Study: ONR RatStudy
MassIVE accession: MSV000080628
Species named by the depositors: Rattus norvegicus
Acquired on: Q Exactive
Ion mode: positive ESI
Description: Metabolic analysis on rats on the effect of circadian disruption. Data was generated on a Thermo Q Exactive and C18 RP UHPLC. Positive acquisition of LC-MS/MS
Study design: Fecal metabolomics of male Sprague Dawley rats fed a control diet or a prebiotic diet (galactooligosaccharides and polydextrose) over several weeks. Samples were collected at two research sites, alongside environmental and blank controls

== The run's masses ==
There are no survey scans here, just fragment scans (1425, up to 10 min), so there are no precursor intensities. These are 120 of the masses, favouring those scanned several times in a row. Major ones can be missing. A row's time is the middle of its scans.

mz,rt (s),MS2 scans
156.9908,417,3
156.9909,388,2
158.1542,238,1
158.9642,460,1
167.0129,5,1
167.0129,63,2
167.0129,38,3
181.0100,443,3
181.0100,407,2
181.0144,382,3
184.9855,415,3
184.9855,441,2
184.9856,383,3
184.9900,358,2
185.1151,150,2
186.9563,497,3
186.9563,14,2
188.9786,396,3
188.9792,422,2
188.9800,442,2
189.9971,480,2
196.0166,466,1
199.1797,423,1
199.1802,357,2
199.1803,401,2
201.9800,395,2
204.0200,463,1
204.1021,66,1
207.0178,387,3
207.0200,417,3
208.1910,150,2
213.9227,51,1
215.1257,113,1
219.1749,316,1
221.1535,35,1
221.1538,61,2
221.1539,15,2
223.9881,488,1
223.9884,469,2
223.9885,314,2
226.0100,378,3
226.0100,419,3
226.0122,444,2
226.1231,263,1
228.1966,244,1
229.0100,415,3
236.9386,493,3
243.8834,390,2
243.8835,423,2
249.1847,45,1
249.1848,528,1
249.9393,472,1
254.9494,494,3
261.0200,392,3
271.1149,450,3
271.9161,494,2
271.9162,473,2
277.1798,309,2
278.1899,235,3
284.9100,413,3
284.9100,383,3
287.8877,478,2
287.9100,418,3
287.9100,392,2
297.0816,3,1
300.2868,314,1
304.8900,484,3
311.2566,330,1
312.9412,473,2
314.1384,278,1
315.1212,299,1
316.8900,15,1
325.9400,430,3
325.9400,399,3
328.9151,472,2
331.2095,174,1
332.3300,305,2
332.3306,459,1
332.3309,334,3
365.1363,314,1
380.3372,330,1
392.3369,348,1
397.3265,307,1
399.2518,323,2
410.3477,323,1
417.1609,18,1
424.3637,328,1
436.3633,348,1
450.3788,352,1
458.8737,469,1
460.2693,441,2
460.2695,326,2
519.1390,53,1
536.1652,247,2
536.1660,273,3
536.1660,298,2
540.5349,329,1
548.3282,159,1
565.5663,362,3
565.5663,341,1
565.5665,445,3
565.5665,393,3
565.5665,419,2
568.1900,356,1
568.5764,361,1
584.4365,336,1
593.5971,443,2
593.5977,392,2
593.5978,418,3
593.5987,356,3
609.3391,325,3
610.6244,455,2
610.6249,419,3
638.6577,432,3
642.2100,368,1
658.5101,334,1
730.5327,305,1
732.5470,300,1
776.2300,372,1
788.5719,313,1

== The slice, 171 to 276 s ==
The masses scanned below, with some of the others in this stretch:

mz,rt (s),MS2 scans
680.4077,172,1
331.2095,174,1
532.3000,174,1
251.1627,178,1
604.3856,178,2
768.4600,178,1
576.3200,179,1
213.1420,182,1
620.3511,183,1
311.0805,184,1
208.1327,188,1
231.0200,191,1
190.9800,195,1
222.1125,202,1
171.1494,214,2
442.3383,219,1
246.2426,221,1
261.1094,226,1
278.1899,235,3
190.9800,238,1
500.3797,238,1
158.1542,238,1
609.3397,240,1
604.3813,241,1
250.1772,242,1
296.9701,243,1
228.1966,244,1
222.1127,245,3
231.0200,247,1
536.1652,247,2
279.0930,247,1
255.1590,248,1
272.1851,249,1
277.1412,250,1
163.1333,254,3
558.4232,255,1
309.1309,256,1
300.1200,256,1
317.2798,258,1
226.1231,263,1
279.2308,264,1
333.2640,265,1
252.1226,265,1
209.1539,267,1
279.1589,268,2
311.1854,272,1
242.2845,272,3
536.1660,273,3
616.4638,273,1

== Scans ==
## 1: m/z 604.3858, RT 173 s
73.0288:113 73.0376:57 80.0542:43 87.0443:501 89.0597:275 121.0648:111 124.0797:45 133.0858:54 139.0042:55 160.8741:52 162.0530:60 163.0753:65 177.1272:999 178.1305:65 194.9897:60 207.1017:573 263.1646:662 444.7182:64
[M+NH4]+ of C34H50O8, probably Cc1cc(CCC(=O)OCCOCCOCCOC(=O)CCc2cc(C)c(O)c(C(C)(C)C)c2)cc(C(C)(C)C)c1O. Class: Benzene and substituted derivatives.
Annotated peaks: 73.0288 = C3H5O2+; 87.0443 = C4H7O2+; 121.0648 = C8H9O+; 163.0753 = C10H11O2+; 177.1272 = C12H17O+; 207.1017 = C12H15O3+; 263.1646 = C16H23O3+
Ranked candidates for C34H50O8 [M+NH4]+: Cc1cc(CCC(=O)OCCOCCOCCOC(=O)CCc2cc(C)c(O)c(C(C)(C)C)c2)cc(C(C)(C)C)c1O, p=0.82; none of these, p=0.18

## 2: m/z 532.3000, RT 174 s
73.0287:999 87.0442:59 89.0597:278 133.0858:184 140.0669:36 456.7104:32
Ion C22H46NO13+, likely [M+NH4]+ of C22H42O13; structure open. Class: Carboxylic acids and derivatives.
Annotated peaks: 73.0287 = C3H5O2+; 87.0442 = C4H7O2+; 89.0597 = C4H9O2+; 133.0858 = C6H13O3+
Ranked candidates for C22H42O13 [M+NH4]+: O=C(O)CCOCCOCCOCCOCCOCCOCCOCCOCCOCCC(=O)O, p=0.18; O=COCCOCCOCCOCCOCCOCCOCCOCCOCCOCCOC=O (in silico), p=0.09; O=CC(=O)OCCOCCOCCOCCOCCOCCOCCOCCOCCOCCO (in silico), p=0.03; none of these, p=0.70

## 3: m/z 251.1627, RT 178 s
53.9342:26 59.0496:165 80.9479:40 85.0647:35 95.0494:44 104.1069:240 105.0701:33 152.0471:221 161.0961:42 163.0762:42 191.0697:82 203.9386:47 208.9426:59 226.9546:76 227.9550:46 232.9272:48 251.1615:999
By mass alone: 105.0701 C8H9+, 104.1069 C5H14NO+, 59.0496 C3H7O+. Possible markers: 104.1069 (choline).

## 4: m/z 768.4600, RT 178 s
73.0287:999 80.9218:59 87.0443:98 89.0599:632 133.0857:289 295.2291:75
Ion C33H70NO18+, likely [M+NH4]+ of C33H66O18; structure open.
Annotated peaks: 73.0287 = C3H5O2+; 87.0443 = C4H7O2+; 89.0599 = C4H9O2+; 133.0857 = C6H13O3+
Ranked candidates for C33H66O18 [M+NH4]+: O=C(O)CCOCCOCCOCCOCCOCCOCCOCCOCCOCCOCCOCCOCCOCCOCCOCCO, p=0.20; COC(=O)COCCOCCOCCOCCOCCOCCOCCOCCOCCOCCOCCOCCOCCOCCOCCO, p=0.11; O=COCCOCCOCCOCCOCCOCCOCCOCCOCCOCCOCCOCCOCCOCCOCCOCCO (in silico), p=0.09; none of these, p=0.60

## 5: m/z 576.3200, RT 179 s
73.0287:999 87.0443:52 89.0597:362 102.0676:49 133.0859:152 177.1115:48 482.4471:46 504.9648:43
Ion C24H50NO14+, likely [M+NH4]+ of C24H46O14; structure open. Class: Carboxylic acids and derivatives.
Annotated peaks: 73.0287 = C3H5O2+; 87.0443 = C4H7O2+; 89.0597 = C4H9O2+; 133.0859 = C6H13O3+; 177.1115 = C8H17O4+
Ranked candidates for C24H46O14 [M+NH4]+: O=COCCOCCOCCOCCOCCOCCOCCOCCOCCOCCOCCOC=O (in silico), p=0.14; O=C(O)CCOCCOCCOCCOCCOCCOCCOCCOCCOCCOCCC(=O)O, p=0.12; none of these, p=0.74

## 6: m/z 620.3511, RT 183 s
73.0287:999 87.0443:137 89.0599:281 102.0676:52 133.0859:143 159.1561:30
By mass alone: 89.0599 C4H9O2+, 87.0443 C4H7O2+, 73.0287 C3H5O2+. Possible markers: 89.0599 (polyethylene glycol unit).

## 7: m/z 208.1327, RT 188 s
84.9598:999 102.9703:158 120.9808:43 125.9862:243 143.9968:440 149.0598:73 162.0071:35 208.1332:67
Ion formula probably C12H18NO2+. Much of the strong signal is not assigned to this ion.

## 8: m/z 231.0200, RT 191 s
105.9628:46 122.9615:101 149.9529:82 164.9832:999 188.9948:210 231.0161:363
Likely inorganic or metal-containing ion.

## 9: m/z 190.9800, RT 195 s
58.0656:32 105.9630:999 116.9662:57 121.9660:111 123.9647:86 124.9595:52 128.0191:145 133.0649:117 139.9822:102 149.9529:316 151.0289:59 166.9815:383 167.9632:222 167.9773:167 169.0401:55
Likely inorganic or metal-containing ion.

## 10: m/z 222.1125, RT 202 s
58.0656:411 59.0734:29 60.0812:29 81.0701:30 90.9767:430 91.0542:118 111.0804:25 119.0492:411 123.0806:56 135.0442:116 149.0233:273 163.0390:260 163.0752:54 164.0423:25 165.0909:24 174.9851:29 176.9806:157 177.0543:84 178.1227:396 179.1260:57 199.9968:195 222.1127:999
Composition C12H16NO3+; not identified further.
Annotated peaks: 58.0656 = C3H8N+; 60.0812 = C3H10N+; 81.0701 = C6H9+; 91.0542 = C7H7+; 111.0804 = C7H11O+; 119.0492 = C8H7O+; 123.0806 = C8H11O+ (loss of C4H5NO2); 135.0442 = C8H7O2+ (loss of C4H9NO); 149.0233 = C8H5O3+ (loss of C4H11N); 163.0390 = C9H7O3+ (loss of C3H9N); 163.0752 = C10H11O2+ (loss of C2H5NO); 165.0909 = C10H13O2+ (loss of C2H3NO); 177.0543 = C10H9O3+ (loss of C2H7N); 178.1227 = C11H16NO+ (loss of CO2); 222.1127 = C12H16NO3+ (precursor)
Ranked candidates for C12H16NO3 [M]+: C[N+](C)(C)CC(=O)c1ccc(C(=O)O)cc1 (in silico), p=0.09; C[N+](C)(C)C(C(=O)O)C(=O)c1ccccc1 (in silico), p=0.07; none of these, p=0.84

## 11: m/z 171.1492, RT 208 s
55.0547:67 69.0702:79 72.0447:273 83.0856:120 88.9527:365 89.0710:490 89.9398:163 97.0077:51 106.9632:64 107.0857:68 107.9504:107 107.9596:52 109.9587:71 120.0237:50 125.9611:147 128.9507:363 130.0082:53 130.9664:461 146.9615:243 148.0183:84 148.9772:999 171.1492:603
Ion formula probably C9H19N2O+. Much of the strong signal is not assigned to this ion.

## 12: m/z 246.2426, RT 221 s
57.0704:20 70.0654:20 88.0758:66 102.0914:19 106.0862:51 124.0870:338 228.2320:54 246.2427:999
Composition C14H32NO2+; not identified further.

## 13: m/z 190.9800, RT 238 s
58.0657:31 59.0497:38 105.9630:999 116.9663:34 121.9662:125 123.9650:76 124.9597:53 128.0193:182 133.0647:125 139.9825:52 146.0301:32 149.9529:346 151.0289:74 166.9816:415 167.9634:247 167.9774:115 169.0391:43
Likely inorganic or metal-containing ion.

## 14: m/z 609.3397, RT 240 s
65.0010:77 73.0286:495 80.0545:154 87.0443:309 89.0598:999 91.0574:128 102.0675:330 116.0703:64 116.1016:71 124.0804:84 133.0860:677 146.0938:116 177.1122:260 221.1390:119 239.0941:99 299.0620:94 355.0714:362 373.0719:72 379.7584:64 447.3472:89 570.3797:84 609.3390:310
[M+Na]+ of C34H50O8; probably Cc1cc(CCC(=O)OCCOCCOCCOC(=O)CCc2cc(C)c(O)c(C(C)(C)C)c2)cc(C(C)(C)C)c1O or a near isomer. Another ion of the same compound would help confirm this.
Annotated peaks: 73.0286 = C3H5O2+; 87.0443 = C4H7O2+; 609.3390 = C34H50NaO8+ (precursor)

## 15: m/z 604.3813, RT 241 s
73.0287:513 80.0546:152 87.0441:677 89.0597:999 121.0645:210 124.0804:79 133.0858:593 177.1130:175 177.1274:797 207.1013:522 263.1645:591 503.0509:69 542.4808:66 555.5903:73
[M+NH4]+ of C34H50O8; probably Cc1cc(CCC(=O)OCCOCCOCCOC(=O)CCc2cc(C)c(O)c(C(C)(C)C)c2)cc(C(C)(C)C)c1O or a near isomer.
Annotated peaks: 73.0287 = C3H5O2+; 87.0441 = C4H7O2+; 121.0645 = C8H9O+; 177.1274 = C12H17O+; 207.1013 = C12H15O3+; 263.1645 = C16H23O3+
Ranked candidates for C34H50O8 [M+NH4]+: Cc1cc(CCC(=O)OCCOCCOCCOC(=O)CCc2cc(C)c(O)c(C(C)(C)C)c2)cc(C(C)(C)C)c1O, p=0.26; Cc1cc(O)c(C(C)(C)C)cc1CCC(=O)OCCOCCOCCOC(=O)CCc1cc(C(C)(C)C)c(O)cc1C, p=0.08; CCCCc1cc(CCC(=O)OCCOCCOCCOC(=O)CCc2cc(C)c(O)c(CCCC)c2)cc(C)c1O, p=0.04; Cc1cc(CCC(=O)OCCOCCOCCOC(=O)CCc2cc(C)c(O)c(CC(C)C)c2)cc(CC(C)C)c1O, p=0.04; Cc1c(CCC(=O)OCCOCCOCCOC(=O)CCc2ccc(O)c(C(C)(C)C)c2C)ccc(O)c1C(C)(C)C, p=0.03; none of these, p=0.55

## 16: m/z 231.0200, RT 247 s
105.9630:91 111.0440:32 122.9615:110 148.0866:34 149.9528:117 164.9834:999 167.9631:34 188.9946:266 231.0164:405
Likely inorganic or metal-containing ion.

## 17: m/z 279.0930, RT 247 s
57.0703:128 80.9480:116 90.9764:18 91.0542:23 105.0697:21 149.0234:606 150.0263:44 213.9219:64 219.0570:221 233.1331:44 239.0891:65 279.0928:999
Composition C18H16OP+; not identified further. This scan alone may not settle the call.

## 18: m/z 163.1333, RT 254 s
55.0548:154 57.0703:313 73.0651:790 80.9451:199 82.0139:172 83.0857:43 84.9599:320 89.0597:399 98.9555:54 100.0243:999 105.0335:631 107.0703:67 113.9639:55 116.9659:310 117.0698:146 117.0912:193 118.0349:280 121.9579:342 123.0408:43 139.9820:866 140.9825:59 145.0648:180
Composition C8H19O3+; not identified further. Much of the strong signal is not assigned to this ion.

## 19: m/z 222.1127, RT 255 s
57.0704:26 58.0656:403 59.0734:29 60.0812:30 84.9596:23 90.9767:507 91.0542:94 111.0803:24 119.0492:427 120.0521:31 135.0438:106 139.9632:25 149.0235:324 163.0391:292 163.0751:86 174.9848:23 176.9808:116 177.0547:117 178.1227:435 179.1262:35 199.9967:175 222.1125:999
Composition C12H16NO3+; not identified further.
Annotated peaks: 57.0704 = C4H9+; 58.0656 = C3H8N+; 60.0812 = C3H10N+; 91.0542 = C7H7+; 111.0803 = C7H11O+; 119.0492 = C8H7O+; 135.0438 = C8H7O2+ (loss of C4H9NO); 149.0235 = C8H5O3+ (loss of C4H11N); 163.0391 = C9H7O3+ (loss of C3H9N); 163.0751 = C10H11O2+ (loss of C2H5NO); 177.0547 = C10H9O3+ (loss of C2H7N); 178.1227 = C11H16NO+ (loss of CO2); 222.1125 = C12H16NO3+ (precursor)
Ranked candidates for C12H16NO3 [M]+: C[N+](C)(C)CC(=O)c1ccc(C(=O)O)cc1 (in silico), p=0.09; C[N+](C)(C)C(C(=O)O)C(=O)c1ccccc1 (in silico), p=0.07; none of these, p=0.84

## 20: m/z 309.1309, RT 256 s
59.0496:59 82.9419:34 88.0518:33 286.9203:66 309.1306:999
Composition C14H22NaO6+; not identified further. Another ion of the same compound would help confirm this.

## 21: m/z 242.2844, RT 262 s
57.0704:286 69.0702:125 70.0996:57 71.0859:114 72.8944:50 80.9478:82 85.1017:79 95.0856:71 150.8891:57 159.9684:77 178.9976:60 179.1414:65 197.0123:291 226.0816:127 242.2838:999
Composition C16H36N+; not identified further.

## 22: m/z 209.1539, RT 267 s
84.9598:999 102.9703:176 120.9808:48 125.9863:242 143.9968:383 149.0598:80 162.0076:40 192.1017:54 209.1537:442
Ion formula probably C13H21O2+. This spectrum alone may not be enough to confirm it. Much of the strong signal is not assigned to this ion.

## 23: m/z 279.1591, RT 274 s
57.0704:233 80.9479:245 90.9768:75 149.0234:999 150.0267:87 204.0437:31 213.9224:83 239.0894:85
Ion C16H23O4+, likely [M+H]+ of C16H22O4; structure open. Class: Benzene and substituted derivatives.
Annotated peaks: 57.0704 = C4H9+; 149.0234 = C8H5O3+

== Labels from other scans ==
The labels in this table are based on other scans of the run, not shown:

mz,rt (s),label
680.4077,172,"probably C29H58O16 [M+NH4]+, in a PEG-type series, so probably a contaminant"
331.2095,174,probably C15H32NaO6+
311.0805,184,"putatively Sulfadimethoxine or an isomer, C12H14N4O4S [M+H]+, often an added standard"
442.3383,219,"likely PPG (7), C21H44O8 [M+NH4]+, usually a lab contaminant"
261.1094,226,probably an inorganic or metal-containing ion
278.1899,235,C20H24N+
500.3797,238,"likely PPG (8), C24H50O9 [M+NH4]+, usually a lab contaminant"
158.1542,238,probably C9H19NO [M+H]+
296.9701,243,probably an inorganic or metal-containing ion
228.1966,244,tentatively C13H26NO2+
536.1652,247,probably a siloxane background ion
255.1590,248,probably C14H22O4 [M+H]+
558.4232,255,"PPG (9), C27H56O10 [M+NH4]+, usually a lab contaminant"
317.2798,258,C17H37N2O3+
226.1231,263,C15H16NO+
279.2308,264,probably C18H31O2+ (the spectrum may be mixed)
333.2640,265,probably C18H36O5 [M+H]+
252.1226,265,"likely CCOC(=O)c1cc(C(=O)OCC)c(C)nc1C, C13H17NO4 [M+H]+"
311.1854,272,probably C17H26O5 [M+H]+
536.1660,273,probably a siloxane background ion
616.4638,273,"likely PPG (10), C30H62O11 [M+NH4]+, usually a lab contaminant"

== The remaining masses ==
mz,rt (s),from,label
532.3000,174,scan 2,probably C22H42O13 [M+NH4]+
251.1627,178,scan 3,unknown
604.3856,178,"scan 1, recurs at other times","likely Cc1cc(CCC(=O)OCCOCCOCCOC(=O)CCc2cc(C)c(O)c(C(C)(C)C)c2)cc(C(C)(C)C)c1O, C34H50O8 [M+NH4]+, usually a lab contaminant (perhaps background, or a peak's tail)"
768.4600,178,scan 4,probably C33H66O18 [M+NH4]+
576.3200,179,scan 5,probably C24H46O14 [M+NH4]+
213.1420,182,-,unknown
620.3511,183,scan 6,unknown
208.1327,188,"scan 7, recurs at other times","tentatively C12H18NO2+ (the spectrum may be mixed) (perhaps background, or a peak's tail)"
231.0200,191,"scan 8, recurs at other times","probably an inorganic or metal-containing ion (perhaps background, or a peak's tail)"
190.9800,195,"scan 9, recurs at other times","probably an inorganic or metal-containing ion (perhaps background, or a peak's tail)"
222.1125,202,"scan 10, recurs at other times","C12H16NO3+ (perhaps background, or a peak's tail)"
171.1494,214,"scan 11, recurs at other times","tentatively C9H19N2O+ (the spectrum may be mixed) (perhaps background, or a peak's tail)"
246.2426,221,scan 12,probably C14H32NO2+
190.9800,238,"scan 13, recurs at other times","probably an inorganic or metal-containing ion (perhaps background, or a peak's tail)"
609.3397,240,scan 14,"likely Cc1cc(CCC(=O)OCCOCCOCCOC(=O)CCc2cc(C)c(O)c(C(C)(C)C)c2)cc(C(C)(C)C)c1O or an isomer, C34H50O8 [M+Na]+, usually a lab contaminant"
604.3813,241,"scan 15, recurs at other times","likely Cc1cc(CCC(=O)OCCOCCOCCOC(=O)CCc2cc(C)c(O)c(C(C)(C)C)c2)cc(C(C)(C)C)c1O or an isomer, C34H50O8 [M+NH4]+, usually a lab contaminant (perhaps background, or a peak's tail)"
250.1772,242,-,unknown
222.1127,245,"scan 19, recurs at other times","C12H16NO3+ (perhaps background, or a peak's tail)"
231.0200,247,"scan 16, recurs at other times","probably an inorganic or metal-containing ion (perhaps background, or a peak's tail)"
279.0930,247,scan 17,probably C18H16OP+
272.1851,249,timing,probably [M+NH4]+ of the molecule that gives 255.1590 (C14H22O4)
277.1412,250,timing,probably [M+Na]+ of the molecule that gives 255.1590 (C14H22O4)
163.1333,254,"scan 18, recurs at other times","probably C8H19O3+ (the spectrum may be mixed) (perhaps background, or a peak's tail)"
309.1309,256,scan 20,probably C14H22NaO6+
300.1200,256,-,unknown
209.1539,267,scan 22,tentatively C13H21O2+ (the spectrum may be mixed)
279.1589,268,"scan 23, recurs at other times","probably C16H22O4 [M+H]+ (perhaps background, or a peak's tail)"
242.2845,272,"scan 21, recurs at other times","probably C16H36N+ (perhaps background, or a peak's tail)"

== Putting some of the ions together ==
- At 248 s, 3 masses probably come from one molecule, C14H22O4: 255.1590 [M+H]+, 277.1412 [M+Na]+ and 272.1851 [M+NH4]+.